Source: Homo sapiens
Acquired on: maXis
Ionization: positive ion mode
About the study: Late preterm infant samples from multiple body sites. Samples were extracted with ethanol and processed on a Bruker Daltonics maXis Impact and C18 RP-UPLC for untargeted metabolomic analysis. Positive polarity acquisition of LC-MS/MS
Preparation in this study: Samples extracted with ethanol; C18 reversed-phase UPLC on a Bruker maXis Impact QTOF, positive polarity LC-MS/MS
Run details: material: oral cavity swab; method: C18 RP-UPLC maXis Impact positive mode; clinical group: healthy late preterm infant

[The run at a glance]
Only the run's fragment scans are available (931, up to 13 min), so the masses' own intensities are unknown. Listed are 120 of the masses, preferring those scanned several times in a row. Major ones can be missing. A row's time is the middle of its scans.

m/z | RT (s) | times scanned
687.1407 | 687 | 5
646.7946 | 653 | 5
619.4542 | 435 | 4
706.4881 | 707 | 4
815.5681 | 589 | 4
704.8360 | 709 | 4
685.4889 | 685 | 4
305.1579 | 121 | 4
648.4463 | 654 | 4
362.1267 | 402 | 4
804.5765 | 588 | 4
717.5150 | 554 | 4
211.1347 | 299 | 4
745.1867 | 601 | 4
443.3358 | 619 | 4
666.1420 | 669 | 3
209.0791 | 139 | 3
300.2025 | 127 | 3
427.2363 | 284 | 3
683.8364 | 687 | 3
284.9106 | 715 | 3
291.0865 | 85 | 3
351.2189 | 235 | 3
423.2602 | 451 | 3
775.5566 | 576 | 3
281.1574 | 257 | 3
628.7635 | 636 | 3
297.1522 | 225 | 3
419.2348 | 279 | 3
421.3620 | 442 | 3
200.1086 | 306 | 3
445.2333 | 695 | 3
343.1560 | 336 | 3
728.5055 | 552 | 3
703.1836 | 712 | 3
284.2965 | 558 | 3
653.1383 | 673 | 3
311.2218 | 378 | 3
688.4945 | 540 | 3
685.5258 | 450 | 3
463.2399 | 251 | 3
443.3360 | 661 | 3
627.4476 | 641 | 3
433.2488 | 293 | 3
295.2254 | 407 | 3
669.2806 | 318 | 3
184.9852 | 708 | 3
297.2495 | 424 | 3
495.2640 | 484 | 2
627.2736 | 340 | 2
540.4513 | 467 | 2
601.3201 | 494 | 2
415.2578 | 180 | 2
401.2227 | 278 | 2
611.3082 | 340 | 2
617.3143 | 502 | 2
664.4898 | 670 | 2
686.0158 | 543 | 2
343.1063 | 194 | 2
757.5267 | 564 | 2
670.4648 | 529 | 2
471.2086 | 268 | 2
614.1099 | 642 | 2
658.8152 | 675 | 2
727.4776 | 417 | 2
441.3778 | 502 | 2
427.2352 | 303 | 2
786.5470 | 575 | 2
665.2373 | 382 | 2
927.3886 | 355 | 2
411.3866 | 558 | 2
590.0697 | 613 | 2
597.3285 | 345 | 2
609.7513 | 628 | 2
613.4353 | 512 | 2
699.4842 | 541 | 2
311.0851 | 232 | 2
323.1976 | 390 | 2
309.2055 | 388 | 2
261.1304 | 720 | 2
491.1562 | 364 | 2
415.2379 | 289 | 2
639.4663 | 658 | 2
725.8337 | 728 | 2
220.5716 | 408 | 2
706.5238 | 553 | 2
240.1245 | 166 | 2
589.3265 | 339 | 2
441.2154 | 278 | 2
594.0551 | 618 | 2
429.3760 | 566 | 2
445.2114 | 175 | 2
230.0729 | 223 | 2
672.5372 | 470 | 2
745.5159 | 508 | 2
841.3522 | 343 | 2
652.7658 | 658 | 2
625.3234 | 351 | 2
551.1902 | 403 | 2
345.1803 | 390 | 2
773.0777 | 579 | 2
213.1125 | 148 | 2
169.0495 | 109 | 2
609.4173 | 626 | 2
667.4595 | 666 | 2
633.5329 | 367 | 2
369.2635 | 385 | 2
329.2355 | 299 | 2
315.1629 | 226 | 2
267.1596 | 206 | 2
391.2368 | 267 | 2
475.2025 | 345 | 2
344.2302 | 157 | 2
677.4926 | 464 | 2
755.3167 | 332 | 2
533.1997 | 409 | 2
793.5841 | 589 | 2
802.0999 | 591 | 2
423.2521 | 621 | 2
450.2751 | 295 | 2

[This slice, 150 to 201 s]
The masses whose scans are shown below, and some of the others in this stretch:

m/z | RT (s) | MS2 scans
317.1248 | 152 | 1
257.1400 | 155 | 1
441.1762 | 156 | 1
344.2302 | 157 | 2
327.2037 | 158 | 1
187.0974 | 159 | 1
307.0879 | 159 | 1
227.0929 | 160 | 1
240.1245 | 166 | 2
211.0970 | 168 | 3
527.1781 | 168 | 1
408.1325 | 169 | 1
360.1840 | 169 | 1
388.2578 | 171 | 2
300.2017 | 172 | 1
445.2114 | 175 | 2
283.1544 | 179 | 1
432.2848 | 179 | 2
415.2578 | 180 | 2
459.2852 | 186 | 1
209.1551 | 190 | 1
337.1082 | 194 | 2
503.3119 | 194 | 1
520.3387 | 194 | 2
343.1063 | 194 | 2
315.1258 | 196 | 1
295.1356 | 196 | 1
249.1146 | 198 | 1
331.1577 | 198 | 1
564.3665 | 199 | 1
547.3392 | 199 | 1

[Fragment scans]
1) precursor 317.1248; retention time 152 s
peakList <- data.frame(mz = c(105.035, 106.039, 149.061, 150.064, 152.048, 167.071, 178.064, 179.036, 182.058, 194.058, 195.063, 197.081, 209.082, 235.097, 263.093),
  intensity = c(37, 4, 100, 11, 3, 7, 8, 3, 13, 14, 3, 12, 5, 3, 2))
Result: Best ion formula, uncertain: C14H21O8+. This scan alone may not settle the call. (p = 0.64).
Peak formulas, by exact mass: 209.082 C11H13O4+; 197.081 C10H13O4+; 167.071 C9H11O3+; 149.061 C9H9O2+; 105.035 C7H5O+

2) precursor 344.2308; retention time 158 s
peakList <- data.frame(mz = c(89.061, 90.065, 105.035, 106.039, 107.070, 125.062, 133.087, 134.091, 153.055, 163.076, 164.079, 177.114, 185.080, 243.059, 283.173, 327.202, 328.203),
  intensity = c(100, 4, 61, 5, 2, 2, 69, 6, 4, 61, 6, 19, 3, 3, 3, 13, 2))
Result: Likely heptaethylene glycol, OCCOCCOCCOCCOCCOCCOCCO (C14H30O8, [M+NH4]+). (p = 0.88). Class: Organooxygen compounds.
Chance of each structure for C14H30O8 [M+NH4]+: heptaethylene glycol, OCCOCCOCCOCCOCCOCCOCCO: 88%; not listed: 12%
Peak formulas, by exact mass: 327.202 C14H31O8+ (NH3 lost); 177.114 C8H17O4+; 163.076 C10H11O2+; 153.055 C8H9O3+; 133.087 C6H13O3+; 105.035 C7H5O+; 89.061 C4H9O2+

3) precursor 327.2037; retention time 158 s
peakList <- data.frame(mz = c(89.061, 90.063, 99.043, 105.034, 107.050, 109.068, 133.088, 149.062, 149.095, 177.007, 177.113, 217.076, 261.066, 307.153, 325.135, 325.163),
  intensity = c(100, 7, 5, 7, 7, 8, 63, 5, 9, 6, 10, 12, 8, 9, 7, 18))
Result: Elutes with scan 2, and the two masses fit one molecule, C14H30O8, as [M+NH4]+ there and [M+H]+ here. [M+H]+ of C14H30O8: heptaethylene glycol, OCCOCCOCCOCCOCCOCCOCCO. (p = 0.94). Class: Organooxygen compounds.
Chance of each structure for C14H30O8 [M+H]+: heptaethylene glycol, OCCOCCOCCOCCOCCOCCOCCO: 94%; not listed: 6%
Peak formulas, by exact mass: 177.113 C8H17O4+; 149.095 C10H13O+; 149.062 C9H9O2+; 133.088 C6H13O3+; 107.050 C7H7O+; 105.034 C7H5O+; 99.043 C5H7O2+; 89.061 C4H9O2+

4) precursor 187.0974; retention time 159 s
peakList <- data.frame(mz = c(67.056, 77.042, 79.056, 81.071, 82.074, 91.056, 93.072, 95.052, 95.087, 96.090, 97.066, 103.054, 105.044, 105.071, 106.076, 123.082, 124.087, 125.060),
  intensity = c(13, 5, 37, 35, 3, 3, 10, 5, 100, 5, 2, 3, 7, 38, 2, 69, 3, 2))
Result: Best ion formula, uncertain: C9H15O4+. This scan alone may not settle the call. (p = 0.77).
Peak formulas, by exact mass: 123.082 C8H11O+ (CH2O2 + H2O lost); 105.071 C8H9+; 95.087 C7H11+ (C2H4O4 lost); 93.072 C7H9+ (C2H6O4 lost); 81.071 C6H9+; 79.056 C6H7+

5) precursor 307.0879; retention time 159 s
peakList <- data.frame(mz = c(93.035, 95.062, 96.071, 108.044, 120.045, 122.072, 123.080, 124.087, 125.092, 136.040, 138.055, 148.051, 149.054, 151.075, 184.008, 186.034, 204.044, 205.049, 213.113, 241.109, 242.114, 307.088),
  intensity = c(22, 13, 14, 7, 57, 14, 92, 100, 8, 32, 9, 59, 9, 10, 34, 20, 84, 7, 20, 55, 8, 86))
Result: Likely Cc1cc(C)nc(NS(=O)(=O)c2ccc(NC=O)cc2)n1 (C13H14N4O3S, [M+H]+). (p = 0.72). Class: Benzene and substituted derivatives.
Chance of each structure for C13H14N4O3S [M+H]+: Cc1cc(C)nc(NS(=O)(=O)c2ccc(NC=O)cc2)n1: 72%; not listed: 28%
Peak formulas, by exact mass: 307.088 C13H15N4O3S+ (precursor); 241.109 C13H13N4O+ (H2O2S lost); 213.113 C12H13N4+ (CH2O3S lost); 204.044 C6H10N3O3S+; 186.034 C6H8N3O2S+; 184.008 C7H6NO3S+; 151.075 C9H11O2+; 148.051 C7H6N3O+; 138.055 C7H8NO2+; 136.040 C7H6NO2+; 124.087 C6H10N3+; 123.080 C8H11O+; 122.072 C6H8N3+; 120.045 C7H6NO+; 108.044 C6H6NO+; 95.062 C5H7N2+; 93.035 C6H5O+

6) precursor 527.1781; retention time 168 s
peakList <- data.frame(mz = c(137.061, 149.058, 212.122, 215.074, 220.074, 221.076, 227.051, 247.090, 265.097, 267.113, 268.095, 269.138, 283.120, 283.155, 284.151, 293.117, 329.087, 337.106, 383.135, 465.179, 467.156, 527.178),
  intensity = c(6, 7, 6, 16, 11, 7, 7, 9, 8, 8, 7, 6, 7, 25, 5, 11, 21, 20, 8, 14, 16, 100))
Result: C22H32NaO13+; most likely C22H32O13 as [M+Na]+. No structure assigned. (p = 0.86). Class: Saccharolipids. This scan alone may not settle the call.
Chance of each structure for C22H32O13 [M+Na]+: COc1cc(CC(O)CO)ccc1OC1OC(COC(=O)CC(C)(O)CC(=O)O)C(O)C(O)C1O (in silico): 13%; not listed: 87%
Peak formulas, by exact mass: 527.178 C22H32NaO13+ (precursor); 465.179 C21H30NaO10+ (CH2O3 lost); 337.106 C20H17O5+; 293.117 C19H17O3+; 283.120 C14H19O6+; 149.058 C7H10NaO2+; 137.061 C8H9O2+

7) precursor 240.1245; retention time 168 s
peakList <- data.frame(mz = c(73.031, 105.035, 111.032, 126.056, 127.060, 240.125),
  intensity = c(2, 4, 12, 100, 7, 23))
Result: C12H18NO4+; most likely C12H17NO4 as [M+H]+. No structure assigned. (p = 0.75).
Peak formulas, by exact mass: 240.125 C12H18NO4+ (precursor); 126.056 C6H8NO2+; 105.035 C7H5O+

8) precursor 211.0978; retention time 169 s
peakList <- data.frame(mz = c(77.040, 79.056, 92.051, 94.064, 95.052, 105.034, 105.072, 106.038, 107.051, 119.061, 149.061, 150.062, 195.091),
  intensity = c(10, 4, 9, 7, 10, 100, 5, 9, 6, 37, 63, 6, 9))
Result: Tentatively 2-(2-Hydroxyethoxy)ethyl benzoate, O=C(OCCOCCO)c1ccccc1 or a related isomer (C11H14O4, [M+H]+). (p = 0.51). Class: Benzene and substituted derivatives.
Chance of each structure for C11H14O4 [M+H]+: 2-(2-Hydroxyethoxy)ethyl benzoate, O=C(OCCOCCO)c1ccccc1: 40%; not listed: 60%
Peak formulas, by exact mass: 149.061 C9H9O2+ (C2H6O2 lost); 107.051 C7H7O+; 105.072 C8H9+; 105.034 C7H5O+; 79.056 C6H7+; 77.040 C6H5+

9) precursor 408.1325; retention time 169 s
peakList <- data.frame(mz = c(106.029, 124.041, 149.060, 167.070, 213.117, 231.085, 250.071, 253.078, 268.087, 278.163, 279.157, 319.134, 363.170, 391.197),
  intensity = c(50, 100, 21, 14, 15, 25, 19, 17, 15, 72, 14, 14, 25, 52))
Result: Best ion formula, uncertain: C19H22NO9+. (p = 0.73).
Peak formulas, by exact mass: 250.071 C12H12NO5+; 231.085 C10H15O6+; 167.070 C9H11O3+; 149.060 C9H9O2+; 124.041 C6H6NO2+; 106.029 C6H4NO+

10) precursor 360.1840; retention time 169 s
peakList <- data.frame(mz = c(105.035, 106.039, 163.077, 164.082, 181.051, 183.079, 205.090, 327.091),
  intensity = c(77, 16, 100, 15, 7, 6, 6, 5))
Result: [M+NH4]+ of C20H22O5; best candidate, uncertain: Di(propylene glycol) dibenzoate, CC(COCC(C)OC(=O)c1ccccc1)OC(=O)c1ccccc1. (p = 0.62). Class: Benzene and substituted derivatives.
Chance of each structure for C20H22O5 [M+NH4]+: Di(propylene glycol) dibenzoate, CC(COCC(C)OC(=O)c1ccccc1)OC(=O)c1ccccc1: 62%; 2-(2-benzoyloxypropoxy)propyl benzoate, CC(COC(=O)c1ccccc1)OCC(C)OC(=O)c1ccccc1: 14%; 2-(1-benzoyloxypropan-2-yloxy)propyl benzoate, CC(COC(=O)c1ccccc1)OC(C)COC(=O)c1ccccc1: 6%; 3-(3-benzoyloxypropoxy)propyl benzoate, O=C(OCCCOCCCOC(=O)c1ccccc1)c1ccccc1: 4%; not listed: 14%
Peak formulas, by exact mass: 181.051 C9H9O4+; 163.077 C10H11O2+; 105.035 C7H5O+

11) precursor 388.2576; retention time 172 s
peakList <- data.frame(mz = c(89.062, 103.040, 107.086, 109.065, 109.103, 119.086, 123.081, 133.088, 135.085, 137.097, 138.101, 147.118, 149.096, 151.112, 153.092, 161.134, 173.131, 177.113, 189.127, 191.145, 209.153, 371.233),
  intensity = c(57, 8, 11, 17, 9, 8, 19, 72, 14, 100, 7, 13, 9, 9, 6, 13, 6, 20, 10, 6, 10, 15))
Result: [M+NH4]+ of C16H34O9; best candidate, uncertain: Octaethylene glycol, OCCOCCOCCOCCOCCOCCOCCOCCO. This scan alone may not settle the call. (p = 0.66).
Chance of each structure for C16H34O9 [M+NH4]+: Octaethylene glycol, OCCOCCOCCOCCOCCOCCOCCOCCO: 66%; not listed: 34%
Peak formulas, by exact mass: 209.153 C13H21O2+; 191.145 C13H19O+; 189.127 C13H17O+; 177.113 C8H17O4+; 173.131 C13H17+; 161.134 C12H17+; 153.092 C9H13O2+; 151.112 C10H15O+; 149.096 C10H13O+; 147.118 C11H15+; 137.097 C9H13O+; 133.088 C6H13O3+; 123.081 C8H11O+; 119.086 C9H11+; 109.103 C8H13+; 109.065 C7H9O+; 107.086 C8H11+; 103.040 C4H7O3+; 89.062 C4H9O2+

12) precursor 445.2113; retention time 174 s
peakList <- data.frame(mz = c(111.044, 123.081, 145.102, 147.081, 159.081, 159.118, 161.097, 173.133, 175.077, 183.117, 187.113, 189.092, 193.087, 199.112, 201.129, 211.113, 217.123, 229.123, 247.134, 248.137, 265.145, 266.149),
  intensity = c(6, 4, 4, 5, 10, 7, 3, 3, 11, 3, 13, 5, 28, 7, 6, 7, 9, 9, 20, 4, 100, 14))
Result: Tentatively dihydrophaseic acid 4-O-glucoside, CC(C=CC1(O)C2(C)COC1(C)CC(OC1OC(CO)C(O)C(O)C1O)C2)=CC(=O)O or a related isomer (C21H32O10, [M+H]+). (p = 0.69). Class: Prenol lipids.
Peak formulas, by exact mass: 265.145 C15H21O4+; 247.134 C15H19O3+; 229.123 C15H17O2+; 217.123 C14H17O2+; 211.113 C15H15O+; 201.129 C14H17O+; 199.112 C14H15O+; 193.087 C11H13O3+; 189.092 C12H13O2+; 187.113 C13H15O+; 175.077 C11H11O2+; 159.118 C12H15+; 159.081 C11H11O+; 147.081 C10H11O+; 145.102 C11H13+; 111.044 C6H7O2+

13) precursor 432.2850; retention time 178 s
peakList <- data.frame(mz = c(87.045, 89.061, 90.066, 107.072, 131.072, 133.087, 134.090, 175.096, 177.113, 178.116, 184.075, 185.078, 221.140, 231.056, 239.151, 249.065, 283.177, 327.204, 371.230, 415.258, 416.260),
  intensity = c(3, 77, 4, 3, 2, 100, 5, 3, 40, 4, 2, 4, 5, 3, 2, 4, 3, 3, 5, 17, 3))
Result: Likely Nonaethylene glycol, OCCOCCOCCOCCOCCOCCOCCOCCOCCO (C18H38O10, [M+NH4]+). (p = 0.87). Class: Organooxygen compounds.
Chance of each structure for C18H38O10 [M+NH4]+: Nonaethylene glycol, OCCOCCOCCOCCOCCOCCOCCOCCOCCO: 87%; not listed: 13%
Peak formulas, by exact mass: 415.258 C18H39O10+ (NH3 lost); 371.230 C16H35O9+ (C2H7NO lost); 221.140 C10H21O5+; 177.113 C8H17O4+; 133.087 C6H13O3+; 89.061 C4H9O2+

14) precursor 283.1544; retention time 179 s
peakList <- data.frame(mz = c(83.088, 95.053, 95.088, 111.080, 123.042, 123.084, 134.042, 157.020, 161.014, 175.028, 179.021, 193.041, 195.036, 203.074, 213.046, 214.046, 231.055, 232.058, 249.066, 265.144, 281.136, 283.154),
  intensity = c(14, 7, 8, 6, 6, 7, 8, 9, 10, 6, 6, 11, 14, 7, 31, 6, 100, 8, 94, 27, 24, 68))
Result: Best ion formula, uncertain: C13H24NaO5+. This scan alone may not settle the call. Some main peaks are unassigned, so the spectrum may be mixed.

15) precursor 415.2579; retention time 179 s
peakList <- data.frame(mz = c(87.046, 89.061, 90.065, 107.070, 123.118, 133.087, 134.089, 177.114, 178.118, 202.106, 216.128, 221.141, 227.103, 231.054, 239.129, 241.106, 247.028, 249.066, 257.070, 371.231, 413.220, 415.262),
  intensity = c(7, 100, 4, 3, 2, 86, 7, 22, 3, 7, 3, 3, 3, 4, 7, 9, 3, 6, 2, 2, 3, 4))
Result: Comes out with scan 13, and together they fit one molecule, C18H38O10, as [M+NH4]+ there and [M+H]+ here. [M+H]+ of C18H38O10: Nonaethylene glycol, OCCOCCOCCOCCOCCOCCOCCOCCOCCO. (p = 0.94). Class: Organooxygen compounds.
Chance of each structure for C18H38O10 [M+H]+: Nonaethylene glycol, OCCOCCOCCOCCOCCOCCOCCOCCOCCO: 94%; not listed: 6%
Peak formulas, by exact mass: 177.114 C8H17O4+; 133.087 C6H13O3+; 89.061 C4H9O2+; 87.046 C4H7O2+

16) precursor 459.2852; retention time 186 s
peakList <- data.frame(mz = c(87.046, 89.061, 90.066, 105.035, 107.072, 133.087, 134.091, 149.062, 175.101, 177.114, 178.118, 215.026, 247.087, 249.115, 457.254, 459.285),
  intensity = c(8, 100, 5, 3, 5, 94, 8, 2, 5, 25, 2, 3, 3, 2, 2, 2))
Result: Likely decaethylene glycol, OCCOCCOCCOCCOCCOCCOCCOCCOCCOCCO (C20H42O11, [M+H]+). (p = 0.87). Class: Organooxygen compounds.
Chance of each structure for C20H42O11 [M+H]+: decaethylene glycol, OCCOCCOCCOCCOCCOCCOCCOCCOCCOCCO: 87%; not listed: 13%
Peak formulas, by exact mass: 459.285 C20H43O11+ (precursor); 177.114 C8H17O4+; 133.087 C6H13O3+; 107.072 C4H11O3+; 89.061 C4H9O2+; 87.046 C4H7O2+

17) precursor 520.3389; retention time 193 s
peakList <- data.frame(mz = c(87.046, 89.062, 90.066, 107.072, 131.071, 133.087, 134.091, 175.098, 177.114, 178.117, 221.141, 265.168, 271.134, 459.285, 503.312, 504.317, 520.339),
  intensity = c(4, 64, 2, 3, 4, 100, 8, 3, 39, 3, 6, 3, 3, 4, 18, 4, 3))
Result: Likely undecaethylene glycol, OCCOCCOCCOCCOCCOCCOCCOCCOCCOCCOCCO (C22H46O12, [M+NH4]+). (p = 0.85).
Chance of each structure for C22H46O12 [M+NH4]+: undecaethylene glycol, OCCOCCOCCOCCOCCOCCOCCOCCOCCOCCOCCO: 85%; not listed: 15%
Peak formulas, by exact mass: 520.339 C22H50NO12+ (precursor); 503.312 C22H47O12+ (NH3 lost); 221.141 C10H21O5+; 177.114 C8H17O4+; 133.087 C6H13O3+; 131.071 C6H11O3+; 89.062 C4H9O2+

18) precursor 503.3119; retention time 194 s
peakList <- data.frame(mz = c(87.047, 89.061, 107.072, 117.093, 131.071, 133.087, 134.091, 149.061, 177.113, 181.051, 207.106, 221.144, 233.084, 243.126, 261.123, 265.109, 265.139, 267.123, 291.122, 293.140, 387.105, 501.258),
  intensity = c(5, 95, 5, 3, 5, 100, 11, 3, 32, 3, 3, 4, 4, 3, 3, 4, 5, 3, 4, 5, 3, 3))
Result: Elutes with scan 17, and the two masses fit one molecule, C22H46O12, as [M+NH4]+ there and [M+H]+ here. [M+H]+ of C22H46O12: undecaethylene glycol, OCCOCCOCCOCCOCCOCCOCCOCCOCCOCCOCCO. (p = 0.94).
Chance of each structure for C22H46O12 [M+H]+: undecaethylene glycol, OCCOCCOCCOCCOCCOCCOCCOCCOCCOCCOCCO: 94%; not listed: 6%
Peak formulas, by exact mass: 177.113 C8H17O4+; 133.087 C6H13O3+; 131.071 C6H11O3+; 107.072 C4H11O3+; 89.061 C4H9O2+

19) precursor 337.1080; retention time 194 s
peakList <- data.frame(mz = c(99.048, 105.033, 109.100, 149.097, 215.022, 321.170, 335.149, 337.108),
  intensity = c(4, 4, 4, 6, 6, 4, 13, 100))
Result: Best ion formula, uncertain: C18H18NaO5+. This scan alone may not settle the call.

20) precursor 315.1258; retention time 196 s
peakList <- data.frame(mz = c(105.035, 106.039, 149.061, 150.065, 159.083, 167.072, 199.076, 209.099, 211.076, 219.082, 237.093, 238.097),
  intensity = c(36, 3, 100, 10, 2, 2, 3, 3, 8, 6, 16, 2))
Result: [M+H]+ of C18H18O5; probably Diethylene glycol dibenzoate, O=C(OCCOCCOC(=O)c1ccccc1)c1ccccc1 or a near isomer. (p = 0.86).
Chance of each structure for C18H18O5 [M+H]+: Diethylene glycol dibenzoate, O=C(OCCOCCOC(=O)c1ccccc1)c1ccccc1: 47%; not listed: 53%
Peak formulas, by exact mass: 237.093 C16H13O2+ (C2H6O3 lost); 219.082 C16H11O+; 211.076 C14H11O2+; 149.061 C9H9O2+; 105.035 C7H5O+

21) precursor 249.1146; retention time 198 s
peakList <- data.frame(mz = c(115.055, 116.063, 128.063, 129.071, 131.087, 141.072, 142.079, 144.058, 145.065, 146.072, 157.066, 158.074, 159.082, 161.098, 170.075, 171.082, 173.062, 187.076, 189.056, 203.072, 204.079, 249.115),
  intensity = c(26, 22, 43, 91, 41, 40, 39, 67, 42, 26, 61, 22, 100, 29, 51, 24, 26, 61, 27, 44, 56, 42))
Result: Best ion formula, uncertain: C14H17O4+. This scan alone may not settle the call. (p = 0.87).
Peak formulas, by exact mass: 249.115 C14H17O4+ (precursor); 203.072 C12H11O3+ (C2H6O lost); 189.056 C11H9O3+ (C3H8O lost); 187.076 C12H11O2+ (C2H6O2 lost); 173.062 C11H9O2+ (C3H8O2 lost); 171.082 C12H11O+ (C2H6O3 lost); 161.098 C11H13O+ (C3H4O3 lost); 159.082 C11H11O+ (C3H6O3 lost); 157.066 C11H9O+ (C3H8O3 lost); 145.065 C10H9O+; 141.072 C11H9+; 131.087 C10H11+; 129.071 C10H9+; 115.055 C9H7+

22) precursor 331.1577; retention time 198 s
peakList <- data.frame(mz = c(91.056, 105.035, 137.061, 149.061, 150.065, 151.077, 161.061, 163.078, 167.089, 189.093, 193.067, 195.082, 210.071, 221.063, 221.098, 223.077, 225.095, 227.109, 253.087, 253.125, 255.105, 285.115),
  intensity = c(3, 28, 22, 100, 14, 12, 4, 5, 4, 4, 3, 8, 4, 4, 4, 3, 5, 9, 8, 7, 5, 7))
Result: C19H23O5+; most likely C19H22O5 as [M+H]+. No structure assigned. This scan alone may not settle the call. (p = 0.81).
Peak formulas, by exact mass: 285.115 C17H17O4+ (C2H6O lost); 255.105 C16H15O3+ (C3H8O2 lost); 253.125 C17H17O2+ (C2H6O3 lost); 253.087 C16H13O3+; 227.109 C15H15O2+; 221.098 C16H13O+; 195.082 C14H11O+; 189.093 C12H13O2+; 163.078 C10H11O2+; 151.077 C9H11O2+; 149.061 C9H9O2+; 137.061 C8H9O2+; 105.035 C7H5O+

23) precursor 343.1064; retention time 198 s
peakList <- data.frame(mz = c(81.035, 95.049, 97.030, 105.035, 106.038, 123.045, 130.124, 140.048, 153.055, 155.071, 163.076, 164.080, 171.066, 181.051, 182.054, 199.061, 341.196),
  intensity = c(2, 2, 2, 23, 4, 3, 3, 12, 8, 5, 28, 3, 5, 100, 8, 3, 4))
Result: Tentatively COc1cc(C(=O)OCC2OC(O)C(O)C(O)C2O)cc(OC)c1O or a related isomer (C15H20O10, [M+H-H2O]+). (p = 0.51).
Chance of each structure for C15H20O10 [M+H-H2O]+: COc1cc(C(=O)OCC2OC(O)C(O)C(O)C2O)cc(OC)c1O: 30%; Benzoic acid + 1O, 2MeO, O-Hex, COc1cc(C(=O)OC2OC(CO)C(O)C(O)C2O)cc(OC)c1O: 8%; COc1cc(C(=O)OC2C(O)OC(CO)C(O)C2O)cc(OC)c1O: 5%; COc1cc(C(=O)OC2C(O)C(O)OC(CO)C2O)cc(OC)c1O (in silico): 4%; not listed: 53%
Peak formulas, by exact mass: 181.051 C9H9O4+; 171.066 C8H11O4+; 163.076 C10H11O2+; 155.071 C8H11O3+; 153.055 C8H9O3+; 105.035 C7H5O+

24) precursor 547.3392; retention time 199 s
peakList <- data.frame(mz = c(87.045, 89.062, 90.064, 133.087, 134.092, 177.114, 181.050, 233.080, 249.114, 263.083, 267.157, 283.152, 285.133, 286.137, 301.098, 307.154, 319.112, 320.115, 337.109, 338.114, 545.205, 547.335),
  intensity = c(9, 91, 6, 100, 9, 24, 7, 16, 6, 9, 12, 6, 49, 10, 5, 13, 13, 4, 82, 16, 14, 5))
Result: Likely dodecaethylene glycol, OCCOCCOCCOCCOCCOCCOCCOCCOCCOCCOCCOCCO (C24H50O13, [M+H]+). (p = 0.77). Class: Organooxygen compounds.
Chance of each structure for C24H50O13 [M+H]+: dodecaethylene glycol, OCCOCCOCCOCCOCCOCCOCCOCCOCCOCCOCCOCCO: 77%; not listed: 23%
Peak formulas, by exact mass: 547.335 C24H51O13+ (precursor); 285.133 C14H21O6+; 267.157 C15H23O4+; 249.114 C14H17O4+; 233.080 C13H13O4+; 181.050 C9H9O4+; 177.114 C8H17O4+; 133.087 C6H13O3+; 89.062 C4H9O2+; 87.045 C4H7O2+

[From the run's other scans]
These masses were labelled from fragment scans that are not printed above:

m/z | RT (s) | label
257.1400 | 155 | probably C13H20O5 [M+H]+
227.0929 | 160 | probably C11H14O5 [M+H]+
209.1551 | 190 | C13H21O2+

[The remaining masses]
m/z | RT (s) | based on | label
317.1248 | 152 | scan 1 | tentatively C14H21O8+
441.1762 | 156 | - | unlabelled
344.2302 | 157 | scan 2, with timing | probably [M+NH4]+ of the molecule that gives 327.2037 (heptaethylene glycol), usually a lab contaminant
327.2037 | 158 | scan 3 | heptaethylene glycol, C14H30O8 [M+H]+, usually a lab contaminant
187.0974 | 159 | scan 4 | tentatively C9H15O4+
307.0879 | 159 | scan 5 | likely Cc1cc(C)nc(NS(=O)(=O)c2ccc(NC=O)cc2)n1, C13H14N4O3S [M+H]+
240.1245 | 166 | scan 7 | probably C12H17NO4 [M+H]+
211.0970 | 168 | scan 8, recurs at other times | tentatively 2-(2-Hydroxyethoxy)ethyl benzoate or an isomer, C11H14O4 [M+H]+, usually a lab contaminant (perhaps background, or a peak's tail)
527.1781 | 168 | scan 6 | probably C22H32O13 [M+Na]+
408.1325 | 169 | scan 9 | tentatively C19H22NO9+
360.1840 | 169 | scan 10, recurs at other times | tentatively Di(propylene glycol) dibenzoate, C20H22O5 [M+NH4]+, usually a lab contaminant (perhaps background, or a peak's tail)
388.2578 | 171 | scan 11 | tentatively Octaethylene glycol, C16H34O9 [M+NH4]+, usually a lab contaminant
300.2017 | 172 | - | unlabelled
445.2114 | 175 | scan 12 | tentatively dihydrophaseic acid 4-O-glucoside or an isomer, C21H32O10 [M+H]+
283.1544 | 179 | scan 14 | tentatively C13H24NaO5+ (the spectrum may be mixed)
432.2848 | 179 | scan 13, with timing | probably [M+NH4]+ of the molecule that gives 415.2578 (Nonaethylene glycol), usually a lab contaminant
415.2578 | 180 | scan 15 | Nonaethylene glycol, C18H38O10 [M+H]+, usually a lab contaminant
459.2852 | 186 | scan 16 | likely decaethylene glycol, C20H42O11 [M+H]+, usually a lab contaminant
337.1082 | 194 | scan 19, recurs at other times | tentatively C18H18NaO5+ (perhaps background, or a peak's tail)
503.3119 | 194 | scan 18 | undecaethylene glycol, C22H46O12 [M+H]+, usually a lab contaminant
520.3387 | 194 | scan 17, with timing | probably [M+NH4]+ of the molecule that gives 503.3119 (undecaethylene glycol), usually a lab contaminant
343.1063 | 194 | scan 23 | tentatively COc1cc(C(=O)OCC2OC(O)C(O)C(O)C2O)cc(OC)c1O or an isomer, C15H20O10 [M+H-H2O]+
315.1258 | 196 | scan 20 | likely Diethylene glycol dibenzoate or an isomer, C18H18O5 [M+H]+, usually a lab contaminant
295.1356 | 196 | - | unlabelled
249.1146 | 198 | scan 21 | tentatively C14H17O4+
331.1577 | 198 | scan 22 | probably C19H22O5 [M+H]+
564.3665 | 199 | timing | probably [M+NH4]+ of the molecule that gives 547.3392 (likely dodecaethylene glycol), usually a lab contaminant
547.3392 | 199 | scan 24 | likely dodecaethylene glycol, C24H50O13 [M+H]+, usually a lab contaminant

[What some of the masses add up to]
- At 158 s, 2 masses probably come from one molecule, heptaethylene glycol (C14H30O8), usually a lab contaminant: 327.2037 [M+H]+ and 344.2302 [M+NH4]+.
- At 180 s, 2 masses probably come from one molecule, Nonaethylene glycol (C18H38O10), usually a lab contaminant: 415.2578 [M+H]+ and 432.2848 [M+NH4]+.
- At 194 s, 2 masses probably come from one molecule, undecaethylene glycol (C22H46O12), usually a lab contaminant: 503.3119 [M+H]+ and 520.3387 [M+NH4]+.
- At 199 s, 2 masses probably come from one molecule, likely dodecaethylene glycol (C24H50O13), usually a lab contaminant: 547.3392 [M+H]+ and 564.3665 [M+NH4]+.